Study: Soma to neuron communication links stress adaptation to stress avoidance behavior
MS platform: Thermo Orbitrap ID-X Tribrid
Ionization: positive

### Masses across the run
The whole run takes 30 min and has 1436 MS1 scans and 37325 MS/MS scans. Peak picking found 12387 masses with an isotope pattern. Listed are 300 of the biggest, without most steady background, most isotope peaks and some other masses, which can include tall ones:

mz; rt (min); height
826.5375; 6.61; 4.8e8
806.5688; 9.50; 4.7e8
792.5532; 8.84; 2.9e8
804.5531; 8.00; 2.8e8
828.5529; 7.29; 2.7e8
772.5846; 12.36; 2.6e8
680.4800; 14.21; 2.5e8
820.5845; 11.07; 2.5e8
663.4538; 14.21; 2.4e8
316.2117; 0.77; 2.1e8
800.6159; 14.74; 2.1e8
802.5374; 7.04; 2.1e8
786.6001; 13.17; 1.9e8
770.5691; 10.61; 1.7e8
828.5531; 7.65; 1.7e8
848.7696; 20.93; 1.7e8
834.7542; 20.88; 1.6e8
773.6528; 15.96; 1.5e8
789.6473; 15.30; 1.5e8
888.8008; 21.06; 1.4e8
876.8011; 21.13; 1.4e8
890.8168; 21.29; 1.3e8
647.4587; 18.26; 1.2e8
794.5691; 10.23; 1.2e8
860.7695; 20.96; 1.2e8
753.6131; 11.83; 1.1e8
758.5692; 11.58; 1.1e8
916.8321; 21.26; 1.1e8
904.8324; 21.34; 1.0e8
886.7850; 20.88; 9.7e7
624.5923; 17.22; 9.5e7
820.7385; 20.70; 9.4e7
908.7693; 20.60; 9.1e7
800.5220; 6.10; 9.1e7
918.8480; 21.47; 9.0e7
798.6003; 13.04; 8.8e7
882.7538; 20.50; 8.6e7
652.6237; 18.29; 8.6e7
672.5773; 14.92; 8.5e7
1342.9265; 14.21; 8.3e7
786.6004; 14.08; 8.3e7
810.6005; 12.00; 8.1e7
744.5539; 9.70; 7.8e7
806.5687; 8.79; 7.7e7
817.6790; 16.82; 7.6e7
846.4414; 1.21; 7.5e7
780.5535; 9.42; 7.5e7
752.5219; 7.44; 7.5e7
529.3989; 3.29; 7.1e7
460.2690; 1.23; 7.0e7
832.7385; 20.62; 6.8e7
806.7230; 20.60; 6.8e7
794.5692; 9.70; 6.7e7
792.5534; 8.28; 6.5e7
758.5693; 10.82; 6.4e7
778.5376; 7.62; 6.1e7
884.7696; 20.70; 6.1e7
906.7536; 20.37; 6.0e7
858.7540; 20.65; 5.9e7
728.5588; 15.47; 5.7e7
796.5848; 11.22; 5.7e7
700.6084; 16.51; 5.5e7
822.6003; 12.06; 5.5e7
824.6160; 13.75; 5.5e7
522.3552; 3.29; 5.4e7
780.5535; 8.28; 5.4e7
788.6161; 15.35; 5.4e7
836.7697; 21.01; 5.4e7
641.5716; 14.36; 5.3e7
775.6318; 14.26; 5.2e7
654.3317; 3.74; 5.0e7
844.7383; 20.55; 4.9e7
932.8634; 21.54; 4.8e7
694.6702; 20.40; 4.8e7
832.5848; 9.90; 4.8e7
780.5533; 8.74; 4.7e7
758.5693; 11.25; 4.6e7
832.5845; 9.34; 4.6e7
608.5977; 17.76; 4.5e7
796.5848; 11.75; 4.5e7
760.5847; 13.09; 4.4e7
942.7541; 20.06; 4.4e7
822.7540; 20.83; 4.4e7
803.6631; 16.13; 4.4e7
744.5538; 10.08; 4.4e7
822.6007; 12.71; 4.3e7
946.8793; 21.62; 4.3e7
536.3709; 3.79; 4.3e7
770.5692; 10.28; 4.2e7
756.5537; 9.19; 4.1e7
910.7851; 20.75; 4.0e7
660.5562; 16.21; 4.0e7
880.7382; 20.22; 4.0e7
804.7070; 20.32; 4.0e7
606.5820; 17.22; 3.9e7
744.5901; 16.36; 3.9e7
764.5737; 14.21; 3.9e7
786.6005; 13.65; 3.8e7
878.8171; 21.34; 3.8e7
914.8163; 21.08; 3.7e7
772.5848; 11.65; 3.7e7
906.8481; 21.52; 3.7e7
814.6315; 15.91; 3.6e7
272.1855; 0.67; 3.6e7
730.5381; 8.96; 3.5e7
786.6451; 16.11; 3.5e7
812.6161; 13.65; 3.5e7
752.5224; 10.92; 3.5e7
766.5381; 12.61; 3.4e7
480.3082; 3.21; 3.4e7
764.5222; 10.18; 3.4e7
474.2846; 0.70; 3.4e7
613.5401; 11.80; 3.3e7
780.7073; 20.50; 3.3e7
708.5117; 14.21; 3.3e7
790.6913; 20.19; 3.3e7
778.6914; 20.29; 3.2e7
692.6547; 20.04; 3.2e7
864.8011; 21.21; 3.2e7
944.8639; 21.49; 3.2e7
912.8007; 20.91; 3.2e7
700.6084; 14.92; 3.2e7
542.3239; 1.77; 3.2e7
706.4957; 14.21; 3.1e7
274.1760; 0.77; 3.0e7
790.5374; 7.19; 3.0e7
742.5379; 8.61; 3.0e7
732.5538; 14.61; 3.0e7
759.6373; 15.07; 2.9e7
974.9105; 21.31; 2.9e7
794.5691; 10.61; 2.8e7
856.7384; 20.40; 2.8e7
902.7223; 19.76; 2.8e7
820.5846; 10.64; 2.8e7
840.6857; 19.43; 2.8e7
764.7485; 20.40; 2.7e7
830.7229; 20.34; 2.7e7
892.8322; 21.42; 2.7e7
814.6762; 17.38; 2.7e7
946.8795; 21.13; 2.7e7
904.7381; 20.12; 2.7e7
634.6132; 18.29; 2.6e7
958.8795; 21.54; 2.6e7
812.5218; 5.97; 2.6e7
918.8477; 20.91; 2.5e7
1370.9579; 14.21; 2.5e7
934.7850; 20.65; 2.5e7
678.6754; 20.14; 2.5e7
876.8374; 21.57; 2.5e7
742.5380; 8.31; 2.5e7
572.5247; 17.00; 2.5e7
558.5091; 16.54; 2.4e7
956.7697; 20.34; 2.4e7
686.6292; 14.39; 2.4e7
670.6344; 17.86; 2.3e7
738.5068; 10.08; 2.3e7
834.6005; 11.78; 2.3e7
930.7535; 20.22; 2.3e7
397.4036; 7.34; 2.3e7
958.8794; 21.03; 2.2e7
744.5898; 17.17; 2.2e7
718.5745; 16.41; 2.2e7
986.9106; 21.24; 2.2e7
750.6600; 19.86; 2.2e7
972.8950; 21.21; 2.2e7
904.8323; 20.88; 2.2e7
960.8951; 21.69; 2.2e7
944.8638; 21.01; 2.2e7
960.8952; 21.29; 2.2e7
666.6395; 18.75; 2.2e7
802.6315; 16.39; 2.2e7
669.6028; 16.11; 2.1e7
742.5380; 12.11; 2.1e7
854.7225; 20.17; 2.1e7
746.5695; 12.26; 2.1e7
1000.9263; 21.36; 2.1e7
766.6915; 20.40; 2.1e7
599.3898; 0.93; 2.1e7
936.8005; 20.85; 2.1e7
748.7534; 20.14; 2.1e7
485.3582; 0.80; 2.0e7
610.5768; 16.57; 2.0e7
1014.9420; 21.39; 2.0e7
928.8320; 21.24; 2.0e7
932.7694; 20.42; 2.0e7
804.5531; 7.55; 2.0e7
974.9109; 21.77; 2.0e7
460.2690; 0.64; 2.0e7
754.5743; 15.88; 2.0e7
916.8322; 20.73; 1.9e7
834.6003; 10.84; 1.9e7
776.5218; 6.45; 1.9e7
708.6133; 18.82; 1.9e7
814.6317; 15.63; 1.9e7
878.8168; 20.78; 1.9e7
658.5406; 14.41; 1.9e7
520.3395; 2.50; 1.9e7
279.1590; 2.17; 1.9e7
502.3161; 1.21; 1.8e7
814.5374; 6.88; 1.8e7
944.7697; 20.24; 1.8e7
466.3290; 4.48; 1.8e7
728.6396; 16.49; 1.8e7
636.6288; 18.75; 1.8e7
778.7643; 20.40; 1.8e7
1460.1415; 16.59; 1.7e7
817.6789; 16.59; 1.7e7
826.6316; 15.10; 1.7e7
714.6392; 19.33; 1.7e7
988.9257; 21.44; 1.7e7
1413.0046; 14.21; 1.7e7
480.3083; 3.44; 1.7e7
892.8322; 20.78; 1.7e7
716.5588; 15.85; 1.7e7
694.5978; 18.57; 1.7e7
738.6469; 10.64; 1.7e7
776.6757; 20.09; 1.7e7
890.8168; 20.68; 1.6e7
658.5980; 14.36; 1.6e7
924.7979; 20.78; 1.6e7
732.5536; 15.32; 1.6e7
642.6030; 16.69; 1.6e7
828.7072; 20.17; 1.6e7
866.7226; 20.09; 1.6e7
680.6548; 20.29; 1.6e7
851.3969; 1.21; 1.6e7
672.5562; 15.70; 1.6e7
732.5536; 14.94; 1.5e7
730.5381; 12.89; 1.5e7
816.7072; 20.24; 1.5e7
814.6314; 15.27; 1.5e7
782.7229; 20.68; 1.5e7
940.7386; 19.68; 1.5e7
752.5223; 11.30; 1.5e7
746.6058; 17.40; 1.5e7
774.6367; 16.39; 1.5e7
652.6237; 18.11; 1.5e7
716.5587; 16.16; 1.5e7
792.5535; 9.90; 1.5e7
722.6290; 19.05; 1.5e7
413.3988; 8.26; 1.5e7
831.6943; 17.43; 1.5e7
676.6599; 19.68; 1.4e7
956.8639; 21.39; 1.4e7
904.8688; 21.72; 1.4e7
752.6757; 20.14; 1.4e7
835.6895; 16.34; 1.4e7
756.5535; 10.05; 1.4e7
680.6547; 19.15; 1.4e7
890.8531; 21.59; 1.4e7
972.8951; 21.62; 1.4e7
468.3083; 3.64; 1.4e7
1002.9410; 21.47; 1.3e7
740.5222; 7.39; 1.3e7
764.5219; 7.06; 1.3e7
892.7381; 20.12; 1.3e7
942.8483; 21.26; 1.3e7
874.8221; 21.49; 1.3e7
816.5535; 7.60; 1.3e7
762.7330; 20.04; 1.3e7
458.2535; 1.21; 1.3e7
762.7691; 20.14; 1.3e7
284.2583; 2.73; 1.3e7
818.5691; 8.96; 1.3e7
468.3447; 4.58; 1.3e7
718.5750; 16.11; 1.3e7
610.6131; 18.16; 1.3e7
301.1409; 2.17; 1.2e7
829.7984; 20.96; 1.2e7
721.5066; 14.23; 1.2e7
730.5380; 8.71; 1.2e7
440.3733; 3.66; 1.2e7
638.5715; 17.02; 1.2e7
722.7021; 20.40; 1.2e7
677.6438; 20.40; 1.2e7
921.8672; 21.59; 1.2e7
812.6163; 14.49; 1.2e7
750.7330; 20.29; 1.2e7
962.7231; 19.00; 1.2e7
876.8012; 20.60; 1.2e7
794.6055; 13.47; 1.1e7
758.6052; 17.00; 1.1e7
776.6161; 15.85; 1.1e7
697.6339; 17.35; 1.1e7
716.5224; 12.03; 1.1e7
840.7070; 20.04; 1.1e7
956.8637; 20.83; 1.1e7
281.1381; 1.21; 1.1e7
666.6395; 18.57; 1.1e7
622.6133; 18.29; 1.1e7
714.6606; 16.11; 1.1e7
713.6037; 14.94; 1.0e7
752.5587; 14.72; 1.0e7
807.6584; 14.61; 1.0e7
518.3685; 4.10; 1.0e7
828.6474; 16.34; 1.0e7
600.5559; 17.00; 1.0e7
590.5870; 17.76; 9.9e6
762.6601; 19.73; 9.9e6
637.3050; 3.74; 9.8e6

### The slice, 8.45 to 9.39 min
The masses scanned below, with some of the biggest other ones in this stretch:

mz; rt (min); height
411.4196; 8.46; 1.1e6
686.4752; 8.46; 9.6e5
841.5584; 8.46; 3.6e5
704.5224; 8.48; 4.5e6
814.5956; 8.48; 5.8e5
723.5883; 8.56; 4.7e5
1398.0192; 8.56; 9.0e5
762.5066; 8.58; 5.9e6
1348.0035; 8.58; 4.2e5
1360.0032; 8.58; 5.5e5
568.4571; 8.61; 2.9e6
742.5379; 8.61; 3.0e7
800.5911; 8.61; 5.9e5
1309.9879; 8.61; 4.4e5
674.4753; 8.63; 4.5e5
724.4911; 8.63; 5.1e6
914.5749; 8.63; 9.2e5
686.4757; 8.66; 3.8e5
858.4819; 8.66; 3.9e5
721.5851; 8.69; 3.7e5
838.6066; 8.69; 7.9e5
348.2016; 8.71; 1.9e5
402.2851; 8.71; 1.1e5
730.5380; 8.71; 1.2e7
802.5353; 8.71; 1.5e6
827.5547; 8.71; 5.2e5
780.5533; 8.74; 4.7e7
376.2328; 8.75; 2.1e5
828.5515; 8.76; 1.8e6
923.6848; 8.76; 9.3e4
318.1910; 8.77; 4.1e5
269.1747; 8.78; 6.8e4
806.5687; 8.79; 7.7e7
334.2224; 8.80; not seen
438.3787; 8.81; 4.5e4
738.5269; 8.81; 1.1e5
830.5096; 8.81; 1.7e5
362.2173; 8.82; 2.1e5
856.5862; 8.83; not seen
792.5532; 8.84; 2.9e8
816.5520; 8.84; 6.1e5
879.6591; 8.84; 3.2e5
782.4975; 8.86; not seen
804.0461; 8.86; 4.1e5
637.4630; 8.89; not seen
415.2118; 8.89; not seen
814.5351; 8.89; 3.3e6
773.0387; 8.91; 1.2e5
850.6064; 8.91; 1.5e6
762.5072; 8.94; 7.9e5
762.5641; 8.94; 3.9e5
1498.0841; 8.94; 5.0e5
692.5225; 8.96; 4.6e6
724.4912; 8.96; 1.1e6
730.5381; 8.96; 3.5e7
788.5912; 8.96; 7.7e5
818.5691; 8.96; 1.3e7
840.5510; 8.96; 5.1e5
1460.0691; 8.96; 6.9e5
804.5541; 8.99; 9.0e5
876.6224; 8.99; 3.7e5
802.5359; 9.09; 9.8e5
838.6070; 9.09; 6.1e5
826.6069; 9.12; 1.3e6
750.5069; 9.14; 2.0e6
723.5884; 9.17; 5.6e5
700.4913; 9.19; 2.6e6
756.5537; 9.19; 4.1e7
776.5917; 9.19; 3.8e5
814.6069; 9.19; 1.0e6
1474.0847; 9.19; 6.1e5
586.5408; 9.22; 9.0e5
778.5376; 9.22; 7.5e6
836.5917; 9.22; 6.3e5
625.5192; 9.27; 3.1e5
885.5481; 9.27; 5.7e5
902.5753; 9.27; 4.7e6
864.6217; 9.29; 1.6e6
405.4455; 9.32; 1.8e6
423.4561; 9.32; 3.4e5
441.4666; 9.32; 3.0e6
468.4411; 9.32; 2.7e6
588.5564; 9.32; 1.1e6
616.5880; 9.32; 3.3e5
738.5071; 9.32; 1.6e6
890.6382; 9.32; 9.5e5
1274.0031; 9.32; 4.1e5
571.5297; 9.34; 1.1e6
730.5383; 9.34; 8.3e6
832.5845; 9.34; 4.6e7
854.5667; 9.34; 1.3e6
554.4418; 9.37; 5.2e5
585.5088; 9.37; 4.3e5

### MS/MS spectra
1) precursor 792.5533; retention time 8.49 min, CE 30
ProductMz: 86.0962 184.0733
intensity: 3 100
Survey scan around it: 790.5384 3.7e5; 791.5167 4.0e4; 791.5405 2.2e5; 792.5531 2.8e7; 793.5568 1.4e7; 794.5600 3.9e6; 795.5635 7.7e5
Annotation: Tentative composition C45H79NO8P+.
Peak formulas, by exact mass:
- 184.0733 C5H15NO4P+

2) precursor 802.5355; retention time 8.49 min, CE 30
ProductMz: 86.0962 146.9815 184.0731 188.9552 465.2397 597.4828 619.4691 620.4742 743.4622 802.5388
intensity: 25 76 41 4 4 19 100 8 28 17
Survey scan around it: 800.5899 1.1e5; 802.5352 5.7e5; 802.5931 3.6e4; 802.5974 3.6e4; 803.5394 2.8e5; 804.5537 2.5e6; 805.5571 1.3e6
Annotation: C44H78NNaO8P+; most likely C44H78NO8P as [M+Na]+. No structure assigned. Class: Glycerophospholipids.
Peak formulas, by exact mass:
- 802.5388 C44H78NNaO8P+ (precursor)
- 743.4622 C41H69NaO8P+ loss of C3H9N
- 465.2397 C25H38O6P+
- 146.9815 C2H5NaO4P+
- 86.0962 C5H12N+

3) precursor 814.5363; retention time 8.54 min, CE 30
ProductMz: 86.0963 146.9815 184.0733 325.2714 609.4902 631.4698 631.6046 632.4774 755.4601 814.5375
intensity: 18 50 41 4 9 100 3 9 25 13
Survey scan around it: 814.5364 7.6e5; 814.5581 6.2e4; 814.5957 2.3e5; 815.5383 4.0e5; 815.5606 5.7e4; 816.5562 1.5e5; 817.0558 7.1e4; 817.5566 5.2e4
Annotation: C45H78NNaO8P+; most likely C45H78NO8P as [M+Na]+. No structure assigned. Class: Glycerophospholipids.
Peak formulas, by exact mass:
- 814.5375 C45H78NNaO8P+ (precursor)
- 755.4601 C42H69NaO8P+ loss of C3H9N
- 146.9815 C2H5NaO4P+
- 86.0963 C5H12N+

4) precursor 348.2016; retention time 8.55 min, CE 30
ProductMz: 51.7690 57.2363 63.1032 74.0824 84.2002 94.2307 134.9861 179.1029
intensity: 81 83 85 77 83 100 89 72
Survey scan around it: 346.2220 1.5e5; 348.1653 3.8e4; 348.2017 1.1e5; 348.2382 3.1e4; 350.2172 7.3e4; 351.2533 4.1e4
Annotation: Tentative composition C16H30NO7+. This ion alone may not settle the call. Much of the strong signal is not assigned to this ion.

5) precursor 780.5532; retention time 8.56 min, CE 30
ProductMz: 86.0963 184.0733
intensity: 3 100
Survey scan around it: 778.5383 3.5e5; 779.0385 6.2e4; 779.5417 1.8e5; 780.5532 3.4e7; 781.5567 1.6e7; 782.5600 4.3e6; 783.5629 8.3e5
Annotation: Appears at about the same time as scan 2, and the two masses fit one molecule, C44H78NO8P, as [M+Na]+ there and [M+H]+ here. The ion is then C44H79NO8P+.
Peak formulas, by exact mass:
- 184.0733 C5H15NO4P+

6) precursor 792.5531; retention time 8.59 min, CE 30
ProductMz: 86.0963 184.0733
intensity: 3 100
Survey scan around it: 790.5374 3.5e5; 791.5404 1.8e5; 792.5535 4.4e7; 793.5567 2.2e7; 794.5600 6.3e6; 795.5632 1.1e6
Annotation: Tentative composition C45H79NO8P+.
Peak formulas, by exact mass:
- 184.0733 C5H15NO4P+

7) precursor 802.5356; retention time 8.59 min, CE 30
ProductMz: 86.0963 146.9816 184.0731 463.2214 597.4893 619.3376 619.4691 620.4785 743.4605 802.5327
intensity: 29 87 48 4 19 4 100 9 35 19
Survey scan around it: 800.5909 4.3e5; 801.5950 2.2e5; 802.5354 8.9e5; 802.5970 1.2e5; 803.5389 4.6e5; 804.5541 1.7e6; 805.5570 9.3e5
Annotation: C44H78NNaO8P+; most likely C44H78NO8P as [M+Na]+. No structure assigned. Class: Glycerophospholipids.
Peak formulas, by exact mass:
- 802.5327 C44H78NNaO8P+ (precursor)
- 743.4605 C41H69NaO8P+ loss of C3H9N
- 597.4893 C42H63NO+•
- 463.2214 C23H37NaO6P+
- 146.9816 C2H5NaO4P+
- 86.0963 C5H12N+

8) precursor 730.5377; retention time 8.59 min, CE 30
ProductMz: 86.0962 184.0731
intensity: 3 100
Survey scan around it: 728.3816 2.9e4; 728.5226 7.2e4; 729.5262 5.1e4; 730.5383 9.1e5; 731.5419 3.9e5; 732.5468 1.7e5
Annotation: Ion formula C40H77NO8P+; adduct and structure open. Class: Glycerophospholipids.
Peak formulas, by exact mass:
- 184.0731 C5H15NO4P+

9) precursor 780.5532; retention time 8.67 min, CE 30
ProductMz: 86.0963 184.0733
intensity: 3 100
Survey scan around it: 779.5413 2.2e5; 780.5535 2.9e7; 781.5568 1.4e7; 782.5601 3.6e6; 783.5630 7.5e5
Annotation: Elutes with scan 2, and the two masses fit one molecule, C44H78NO8P, as [M+Na]+ there and [M+H]+ here. The ion is then C44H79NO8P+.
Peak formulas, by exact mass:
- 184.0733 C5H15NO4P+

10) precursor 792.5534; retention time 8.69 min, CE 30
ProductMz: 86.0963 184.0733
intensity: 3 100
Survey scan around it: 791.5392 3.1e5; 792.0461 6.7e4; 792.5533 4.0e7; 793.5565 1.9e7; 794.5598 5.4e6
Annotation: Tentative composition C45H79NO8P+.
Peak formulas, by exact mass:
- 184.0733 C5H15NO4P+

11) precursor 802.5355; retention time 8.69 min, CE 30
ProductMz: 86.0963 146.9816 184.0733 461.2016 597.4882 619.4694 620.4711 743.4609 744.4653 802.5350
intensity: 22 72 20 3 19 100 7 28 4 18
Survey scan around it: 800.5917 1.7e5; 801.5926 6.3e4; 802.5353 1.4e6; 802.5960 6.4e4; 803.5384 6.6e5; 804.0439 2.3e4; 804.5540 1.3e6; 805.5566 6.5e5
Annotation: C44H78NNaO8P+; most likely C44H78NO8P as [M+Na]+. No structure assigned. Class: Glycerophospholipids.
Peak formulas, by exact mass:
- 802.5350 C44H78NNaO8P+ (precursor)
- 743.4609 C41H69NaO8P+ loss of C3H9N
- 597.4882 C39H65O4+
- 146.9816 C2H5NaO4P+
- 86.0963 C5H12N+

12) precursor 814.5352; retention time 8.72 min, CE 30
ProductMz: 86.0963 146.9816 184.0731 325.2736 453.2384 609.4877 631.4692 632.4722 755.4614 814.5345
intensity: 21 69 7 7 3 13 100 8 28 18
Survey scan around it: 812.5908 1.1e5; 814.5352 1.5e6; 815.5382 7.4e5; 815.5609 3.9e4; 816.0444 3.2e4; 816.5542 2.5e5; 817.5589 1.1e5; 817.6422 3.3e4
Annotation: C45H78NNaO8P+; most likely C45H78NO8P as [M+Na]+. No structure assigned. Class: Glycerophospholipids.
Peak formulas, by exact mass:
- 814.5345 C45H78NNaO8P+ (precursor)
- 755.4614 C42H69NaO8P+ loss of C3H9N
- 609.4877 C40H65O4+
- 325.2736 C20H37O3+
- 146.9816 C2H5NaO4P+
- 86.0963 C5H12N+

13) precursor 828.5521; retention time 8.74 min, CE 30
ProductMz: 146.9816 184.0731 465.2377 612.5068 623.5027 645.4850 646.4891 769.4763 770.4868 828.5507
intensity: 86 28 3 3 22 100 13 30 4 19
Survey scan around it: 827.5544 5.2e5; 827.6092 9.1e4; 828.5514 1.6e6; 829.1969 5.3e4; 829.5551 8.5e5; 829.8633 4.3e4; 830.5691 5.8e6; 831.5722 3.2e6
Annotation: C46H80NNaO8P+; most likely C46H80NO8P as [M+Na]+. No structure assigned. Class: Glycerophospholipids.
Peak formulas, by exact mass:
- 828.5507 C46H80NNaO8P+ (precursor)
- 769.4763 C43H71NaO8P+ loss of C3H9N
- 623.5027 C41H67O4+
- 146.9816 C2H5NaO4P+

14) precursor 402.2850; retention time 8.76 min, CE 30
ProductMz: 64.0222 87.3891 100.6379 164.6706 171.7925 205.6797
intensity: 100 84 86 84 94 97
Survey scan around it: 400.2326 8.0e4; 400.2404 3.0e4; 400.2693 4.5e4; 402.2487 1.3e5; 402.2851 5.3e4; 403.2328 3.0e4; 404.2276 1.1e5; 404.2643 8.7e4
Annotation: Tentative composition C21H40NO6+. A better scan would help confirm this. Much of the strong signal is not assigned to this ion. The spectrum may be mixed.

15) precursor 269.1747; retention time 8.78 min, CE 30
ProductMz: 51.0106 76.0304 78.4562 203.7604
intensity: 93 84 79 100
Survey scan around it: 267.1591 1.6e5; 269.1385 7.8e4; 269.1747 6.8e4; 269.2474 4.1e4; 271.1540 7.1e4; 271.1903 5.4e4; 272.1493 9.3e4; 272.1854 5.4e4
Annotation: Tentative composition C15H25O4+. This ion alone may not settle the call. Much of the strong signal is not assigned to this ion. The spectrum may be mixed.

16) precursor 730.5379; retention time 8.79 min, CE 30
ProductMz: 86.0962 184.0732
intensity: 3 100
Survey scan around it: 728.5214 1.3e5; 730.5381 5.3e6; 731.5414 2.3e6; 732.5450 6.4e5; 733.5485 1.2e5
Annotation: Ion formula C40H77NO8P+; adduct and structure open. Class: Glycerophospholipids.
Peak formulas, by exact mass:
- 184.0732 C5H15NO4P+

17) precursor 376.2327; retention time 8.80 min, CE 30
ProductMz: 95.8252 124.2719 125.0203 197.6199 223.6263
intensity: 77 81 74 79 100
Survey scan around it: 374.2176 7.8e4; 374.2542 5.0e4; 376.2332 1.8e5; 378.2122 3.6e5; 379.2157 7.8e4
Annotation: Tentative composition C18H34NO7+. A better scan would help confirm this. Much of the strong signal is not assigned to this ion.

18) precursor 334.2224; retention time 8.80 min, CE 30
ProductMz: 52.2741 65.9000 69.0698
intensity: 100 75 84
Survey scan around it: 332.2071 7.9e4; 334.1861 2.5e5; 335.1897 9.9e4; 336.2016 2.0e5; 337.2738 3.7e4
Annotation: Tentative composition C16H32NO6+. A better scan would help confirm this. Much of the strong signal is not assigned to this ion.

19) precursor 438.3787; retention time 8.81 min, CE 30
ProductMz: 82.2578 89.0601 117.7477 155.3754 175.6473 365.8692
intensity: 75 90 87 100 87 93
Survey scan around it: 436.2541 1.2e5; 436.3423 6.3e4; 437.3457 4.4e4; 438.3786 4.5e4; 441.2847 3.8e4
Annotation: Ion formula C23H52NO6+; adduct and structure open. A better scan would help confirm this. Much of the strong signal is not assigned to this ion.

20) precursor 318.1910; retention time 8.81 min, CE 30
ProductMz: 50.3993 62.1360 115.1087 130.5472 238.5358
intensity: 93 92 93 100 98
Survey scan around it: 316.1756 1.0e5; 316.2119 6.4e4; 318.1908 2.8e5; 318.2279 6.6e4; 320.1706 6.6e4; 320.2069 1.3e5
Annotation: Tentative composition C15H28NO6+. A better scan would help confirm this. Much of the strong signal is not assigned to this ion.

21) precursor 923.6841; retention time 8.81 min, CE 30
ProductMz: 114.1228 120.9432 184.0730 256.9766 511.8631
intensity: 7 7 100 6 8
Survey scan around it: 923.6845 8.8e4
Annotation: Probably PC 44:6;O, C52H92NO9P, as [M+NH4]+.
Peak formulas, by exact mass:
- 184.0730 C5H15NO4P+

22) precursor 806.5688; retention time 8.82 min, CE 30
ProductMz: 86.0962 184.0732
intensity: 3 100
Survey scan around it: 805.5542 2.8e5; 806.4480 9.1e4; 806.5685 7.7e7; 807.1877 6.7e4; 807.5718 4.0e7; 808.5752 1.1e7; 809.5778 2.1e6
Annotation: [M+H]+ of PC 38:6, C46H80NO8P.
Peak formulas, by exact mass:
- 184.0732 C5H15NO4P+

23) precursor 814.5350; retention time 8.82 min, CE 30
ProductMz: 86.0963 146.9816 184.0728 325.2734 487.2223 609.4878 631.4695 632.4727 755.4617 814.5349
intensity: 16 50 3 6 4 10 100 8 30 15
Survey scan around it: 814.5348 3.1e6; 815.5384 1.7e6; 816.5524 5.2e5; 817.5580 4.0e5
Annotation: C45H78NNaO8P+; most likely C45H78NO8P as [M+Na]+. No structure assigned. Class: Glycerophospholipids.
Peak formulas, by exact mass:
- 814.5349 C45H78NNaO8P+ (precursor)
- 755.4617 C42H69NaO8P+ loss of C3H9N
- 609.4878 C40H65O4+
- 325.2734 C20H37O3+
- 146.9816 C2H5NaO4P+
- 86.0963 C5H12N+

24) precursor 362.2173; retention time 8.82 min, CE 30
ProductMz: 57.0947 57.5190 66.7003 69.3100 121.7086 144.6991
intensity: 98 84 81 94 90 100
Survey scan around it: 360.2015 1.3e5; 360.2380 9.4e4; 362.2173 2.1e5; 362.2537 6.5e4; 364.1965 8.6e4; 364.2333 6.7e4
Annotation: Tentative composition C17H32NO7+. A better scan would help confirm this. Much of the strong signal is not assigned to this ion.

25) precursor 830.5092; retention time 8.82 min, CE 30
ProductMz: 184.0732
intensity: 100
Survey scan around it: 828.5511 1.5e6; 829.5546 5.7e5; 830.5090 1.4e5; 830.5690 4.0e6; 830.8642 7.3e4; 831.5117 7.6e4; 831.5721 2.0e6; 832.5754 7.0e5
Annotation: Tentative composition C45H78KNO8P+.

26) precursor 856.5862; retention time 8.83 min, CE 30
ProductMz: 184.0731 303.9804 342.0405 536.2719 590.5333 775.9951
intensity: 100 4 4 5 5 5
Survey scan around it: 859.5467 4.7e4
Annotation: [M+H]+ of PC 42:9, C50H82NO8P (rule-based lipid annotation).
Peak formulas, by exact mass:
- 184.0731 C5H15NO4P+

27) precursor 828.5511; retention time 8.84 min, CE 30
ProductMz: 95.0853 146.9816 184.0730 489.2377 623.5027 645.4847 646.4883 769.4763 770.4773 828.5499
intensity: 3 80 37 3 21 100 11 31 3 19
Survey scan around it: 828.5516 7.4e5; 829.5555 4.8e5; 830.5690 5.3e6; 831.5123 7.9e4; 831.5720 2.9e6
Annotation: C46H80NNaO8P+; most likely C46H80NO8P as [M+Na]+. No structure assigned. Class: Glycerophospholipids.
Peak formulas, by exact mass:
- 828.5499 C46H80NNaO8P+ (precursor)
- 769.4763 C43H71NaO8P+ loss of C3H9N
- 623.5027 C41H67O4+
- 146.9816 C2H5NaO4P+

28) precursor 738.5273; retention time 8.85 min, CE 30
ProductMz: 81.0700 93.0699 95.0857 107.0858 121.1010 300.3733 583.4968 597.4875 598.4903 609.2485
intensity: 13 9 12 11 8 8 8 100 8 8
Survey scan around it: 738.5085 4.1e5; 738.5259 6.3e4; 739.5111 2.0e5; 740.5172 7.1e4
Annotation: Tentative composition C38H77NO10P+. The call may need more than this one scan. The spectrum may be mixed.
Peak formulas, by exact mass:
- 121.1010 C9H13+
- 107.0858 C8H11+
- 95.0857 C7H11+
- 93.0699 C7H9+
- 81.0700 C6H9+

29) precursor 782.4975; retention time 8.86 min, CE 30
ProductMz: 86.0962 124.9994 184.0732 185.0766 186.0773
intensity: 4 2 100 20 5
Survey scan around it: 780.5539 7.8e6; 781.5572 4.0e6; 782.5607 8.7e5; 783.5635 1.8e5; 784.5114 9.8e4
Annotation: Tentative composition C42H73NO10P+.
Peak formulas, by exact mass:
- 184.0732 C5H15NO4P+

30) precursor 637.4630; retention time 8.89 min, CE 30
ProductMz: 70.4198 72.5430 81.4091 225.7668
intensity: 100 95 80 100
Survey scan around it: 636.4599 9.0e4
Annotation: Tentative composition C33H67NO8P+. The selected precursor is its M+1 isotope peak.

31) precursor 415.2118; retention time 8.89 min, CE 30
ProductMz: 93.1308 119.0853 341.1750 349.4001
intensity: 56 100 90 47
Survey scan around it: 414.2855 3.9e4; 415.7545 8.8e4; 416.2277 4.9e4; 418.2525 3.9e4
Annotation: Tentative composition C24H31O6+.
Peak formulas, by exact mass:
- 341.1750 C21H25O4+ loss of C3H6O2
- 119.0853 C9H11+

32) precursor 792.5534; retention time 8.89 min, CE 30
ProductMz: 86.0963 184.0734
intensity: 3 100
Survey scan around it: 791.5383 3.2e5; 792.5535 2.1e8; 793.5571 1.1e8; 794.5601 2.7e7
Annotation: Tentative composition C45H79NO8P+.
Peak formulas, by exact mass:
- 184.0734 C5H15NO4P+

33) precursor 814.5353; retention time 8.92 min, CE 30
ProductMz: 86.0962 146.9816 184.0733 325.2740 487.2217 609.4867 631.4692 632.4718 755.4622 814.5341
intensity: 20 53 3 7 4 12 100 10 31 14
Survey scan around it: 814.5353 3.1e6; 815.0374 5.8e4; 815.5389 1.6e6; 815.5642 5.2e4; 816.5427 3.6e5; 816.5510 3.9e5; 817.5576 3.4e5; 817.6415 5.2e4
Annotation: C45H78NNaO8P+; most likely C45H78NO8P as [M+Na]+. No structure assigned. Class: Glycerophospholipids.
Peak formulas, by exact mass:
- 814.5341 C45H78NNaO8P+ (precursor)
- 755.4622 C42H69NaO8P+ loss of C3H9N
- 609.4867 C40H65O4+
- 487.2217 C25H37NaO6P+
- 325.2740 C20H37O3+
- 146.9816 C2H5NaO4P+
- 86.0962 C5H12N+

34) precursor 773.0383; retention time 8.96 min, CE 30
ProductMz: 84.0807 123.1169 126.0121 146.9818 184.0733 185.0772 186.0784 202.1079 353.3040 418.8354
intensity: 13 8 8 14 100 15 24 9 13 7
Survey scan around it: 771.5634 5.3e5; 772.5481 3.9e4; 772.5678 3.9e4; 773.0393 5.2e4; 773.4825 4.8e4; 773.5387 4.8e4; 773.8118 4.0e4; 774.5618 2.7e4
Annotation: Small ions: 123.1169 C9H15+, 84.0807 C5H10N+. The spectrum may be mixed.

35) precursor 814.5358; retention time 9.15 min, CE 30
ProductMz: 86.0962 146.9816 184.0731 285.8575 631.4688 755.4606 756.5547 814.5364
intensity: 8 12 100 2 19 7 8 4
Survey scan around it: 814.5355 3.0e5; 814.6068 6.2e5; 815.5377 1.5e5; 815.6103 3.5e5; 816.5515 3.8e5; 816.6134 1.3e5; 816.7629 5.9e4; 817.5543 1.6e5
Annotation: Tentative composition C45H78NNaO8P+. Class: Glycerophospholipids. The spectrum may be mixed.
Peak formulas, by exact mass:
- 814.5364 C45H78NNaO8P+ (precursor)
- 755.4606 C42H69NaO8P+ loss of C3H9N
- 146.9816 C2H5NaO4P+
- 86.0962 C5H12N+

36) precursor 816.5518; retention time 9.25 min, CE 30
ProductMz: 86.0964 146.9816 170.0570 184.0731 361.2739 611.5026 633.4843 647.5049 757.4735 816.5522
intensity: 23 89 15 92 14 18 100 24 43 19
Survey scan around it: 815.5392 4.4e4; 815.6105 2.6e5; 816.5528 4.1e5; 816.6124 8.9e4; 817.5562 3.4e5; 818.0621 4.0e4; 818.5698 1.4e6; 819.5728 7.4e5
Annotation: Tentative composition C45H80NNaO8P+. Class: Glycerophospholipids.
Peak formulas, by exact mass:
- 816.5522 C45H80NNaO8P+ (precursor)
- 611.5026 C40H67O4+
- 361.2739 C23H37O3+
- 146.9816 C2H5NaO4P+
- 86.0964 C5H12N+

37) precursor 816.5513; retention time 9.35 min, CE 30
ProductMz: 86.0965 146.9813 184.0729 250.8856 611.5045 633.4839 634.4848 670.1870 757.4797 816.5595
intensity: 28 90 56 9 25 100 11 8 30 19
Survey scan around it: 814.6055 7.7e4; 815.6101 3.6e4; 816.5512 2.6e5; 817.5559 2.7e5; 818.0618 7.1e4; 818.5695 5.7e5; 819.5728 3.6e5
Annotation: C45H80NNaO8P+; most likely C45H80NO8P as [M+Na]+. No structure assigned. Class: Glycerophospholipids.
Peak formulas, by exact mass:
- 816.5595 C45H80NNaO8P+ (precursor)
- 611.5045 C43H65NO+•
- 146.9813 C2H5NaO4P+
- 86.0965 C5H12N+

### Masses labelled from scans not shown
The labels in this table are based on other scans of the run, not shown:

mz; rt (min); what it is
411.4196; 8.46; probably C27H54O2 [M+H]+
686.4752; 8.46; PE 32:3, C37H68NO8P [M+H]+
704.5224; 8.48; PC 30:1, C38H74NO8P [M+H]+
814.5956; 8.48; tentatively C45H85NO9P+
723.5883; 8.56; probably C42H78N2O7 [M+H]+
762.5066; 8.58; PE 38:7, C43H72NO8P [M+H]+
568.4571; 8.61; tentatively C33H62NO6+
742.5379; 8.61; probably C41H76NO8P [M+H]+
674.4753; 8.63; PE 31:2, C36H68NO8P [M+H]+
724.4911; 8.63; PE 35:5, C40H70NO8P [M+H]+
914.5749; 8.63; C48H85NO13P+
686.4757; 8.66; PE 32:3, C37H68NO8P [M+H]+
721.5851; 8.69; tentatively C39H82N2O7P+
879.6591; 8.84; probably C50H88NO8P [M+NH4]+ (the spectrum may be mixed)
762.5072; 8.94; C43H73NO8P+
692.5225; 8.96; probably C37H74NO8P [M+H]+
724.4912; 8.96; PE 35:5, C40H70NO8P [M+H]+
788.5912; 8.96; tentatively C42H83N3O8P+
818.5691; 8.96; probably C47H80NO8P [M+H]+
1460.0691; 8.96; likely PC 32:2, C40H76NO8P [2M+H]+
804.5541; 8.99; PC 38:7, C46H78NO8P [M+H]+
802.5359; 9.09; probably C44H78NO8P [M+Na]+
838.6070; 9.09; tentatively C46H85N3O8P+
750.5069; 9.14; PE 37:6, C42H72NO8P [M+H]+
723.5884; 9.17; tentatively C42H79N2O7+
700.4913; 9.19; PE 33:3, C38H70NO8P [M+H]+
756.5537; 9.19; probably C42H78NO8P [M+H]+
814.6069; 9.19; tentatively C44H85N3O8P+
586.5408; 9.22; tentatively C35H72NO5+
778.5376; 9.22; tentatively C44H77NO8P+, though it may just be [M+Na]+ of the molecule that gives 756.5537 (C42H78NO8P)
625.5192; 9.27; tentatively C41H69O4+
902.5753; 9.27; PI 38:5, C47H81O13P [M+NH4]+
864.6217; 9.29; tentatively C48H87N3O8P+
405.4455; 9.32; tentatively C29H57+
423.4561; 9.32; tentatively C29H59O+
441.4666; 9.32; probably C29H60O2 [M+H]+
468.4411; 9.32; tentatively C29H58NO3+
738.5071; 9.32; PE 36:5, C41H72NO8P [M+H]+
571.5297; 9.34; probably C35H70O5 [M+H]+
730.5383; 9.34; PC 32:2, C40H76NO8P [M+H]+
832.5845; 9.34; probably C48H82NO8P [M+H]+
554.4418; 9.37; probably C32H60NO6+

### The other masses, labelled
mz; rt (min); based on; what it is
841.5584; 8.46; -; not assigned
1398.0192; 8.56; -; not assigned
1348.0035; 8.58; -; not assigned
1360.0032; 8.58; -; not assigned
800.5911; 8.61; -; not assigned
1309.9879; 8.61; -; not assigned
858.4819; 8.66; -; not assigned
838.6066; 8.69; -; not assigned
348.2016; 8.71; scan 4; tentatively C16H30NO7+ (the spectrum may be mixed)
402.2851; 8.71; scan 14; tentatively C21H40NO6+ (the spectrum may be mixed)
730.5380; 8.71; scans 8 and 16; C40H77NO8P+
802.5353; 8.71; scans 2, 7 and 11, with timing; probably [M+Na]+ of the molecule that gives 780.5533 (C44H78NO8P)
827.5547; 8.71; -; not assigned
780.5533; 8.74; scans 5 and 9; probably C44H78NO8P [M+H]+
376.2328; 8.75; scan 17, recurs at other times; tentatively C18H34NO7+ (the spectrum may be mixed) (perhaps background, or a peak's tail)
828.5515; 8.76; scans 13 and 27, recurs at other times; probably C46H80NO8P [M+Na]+ (perhaps background, or a peak's tail)
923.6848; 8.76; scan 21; likely PC 44:6;O, C52H92NO9P [M+NH4]+
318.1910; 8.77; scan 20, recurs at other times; tentatively C15H28NO6+ (the spectrum may be mixed) (perhaps background, or a peak's tail)
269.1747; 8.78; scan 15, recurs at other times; tentatively C15H25O4+ (the spectrum may be mixed) (perhaps background, or a peak's tail)
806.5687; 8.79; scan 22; PC 38:6, C46H80NO8P [M+H]+
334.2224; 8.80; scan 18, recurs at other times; tentatively C16H32NO6+ (the spectrum may be mixed) (not in the survey scan, so doubtful) (perhaps background, or a peak's tail)
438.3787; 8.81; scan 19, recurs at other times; probably C23H52NO6+ (the spectrum may be mixed) (perhaps background, or a peak's tail)
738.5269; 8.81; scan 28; tentatively C38H77NO10P+ (the spectrum may be mixed)
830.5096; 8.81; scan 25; tentatively C45H78KNO8P+
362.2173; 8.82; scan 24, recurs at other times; tentatively C17H32NO7+ (the spectrum may be mixed) (perhaps background, or a peak's tail)
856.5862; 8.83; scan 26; PC 42:9, C50H82NO8P [M+H]+ (not in the survey scan, so doubtful)
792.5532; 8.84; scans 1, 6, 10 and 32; tentatively C45H79NO8P+
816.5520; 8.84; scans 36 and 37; probably C45H80NO8P [M+Na]+
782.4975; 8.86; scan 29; tentatively C42H73NO10P+ (not in the survey scan, so doubtful)
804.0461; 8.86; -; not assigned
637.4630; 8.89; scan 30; perhaps an isotope peak of C33H67NO8P+ (not in the survey scan, so doubtful)
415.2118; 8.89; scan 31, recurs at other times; tentatively C24H31O6+ (not in the survey scan, so doubtful) (perhaps background, or a peak's tail)
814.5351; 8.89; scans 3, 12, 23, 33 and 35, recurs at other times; probably C45H78NO8P [M+Na]+ (perhaps background, or a peak's tail)
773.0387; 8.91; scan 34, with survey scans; probably an isotope peak of 772.5439
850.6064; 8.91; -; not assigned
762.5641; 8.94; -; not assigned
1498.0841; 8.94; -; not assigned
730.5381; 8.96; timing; probably [M+H]+ of the molecule that gives 1460.0691 (likely PC 32:2)
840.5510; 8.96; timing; probably [M+Na]+ of the molecule that gives 818.5691 (C47H80NO8P)
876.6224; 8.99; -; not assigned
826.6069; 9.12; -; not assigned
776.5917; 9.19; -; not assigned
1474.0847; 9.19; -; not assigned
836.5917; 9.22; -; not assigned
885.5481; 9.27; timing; probably [M+H]+ of the molecule that gives 902.5753 (PI 38:5)
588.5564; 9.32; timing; probably [M+NH4]+ of the molecule that gives 571.5297 (C35H70O5)
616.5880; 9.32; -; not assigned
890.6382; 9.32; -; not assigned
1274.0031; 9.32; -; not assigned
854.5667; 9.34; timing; probably [M+Na]+ of the molecule that gives 832.5845 (C48H82NO8P)
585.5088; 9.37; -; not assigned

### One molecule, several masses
- At 8.74 min, 2 masses probably come from one molecule, C44H78NO8P: 780.5533 [M+H]+ and 802.5353 [M+Na]+.
- At 8.96 min, 2 masses probably come from one molecule, likely PC 32:2 (C40H76NO8P): 1460.0691 [2M+H]+ and 730.5381 [M+H]+.
- At 8.96 min, 2 masses probably come from one molecule, C47H80NO8P: 818.5691 [M+H]+ and 840.5510 [M+Na]+.
- At 9.27 min, 2 masses probably come from one molecule, PI 38:5 (C47H81O13P): 902.5753 [M+NH4]+ and 885.5481 [M+H]+.
- At 9.34 min, 2 masses probably come from one molecule, C48H82NO8P: 832.5845 [M+H]+ and 854.5667 [M+Na]+.
- At 9.34 min, 2 masses probably come from one molecule, C35H70O5: 571.5297 [M+H]+ and 588.5564 [M+NH4]+.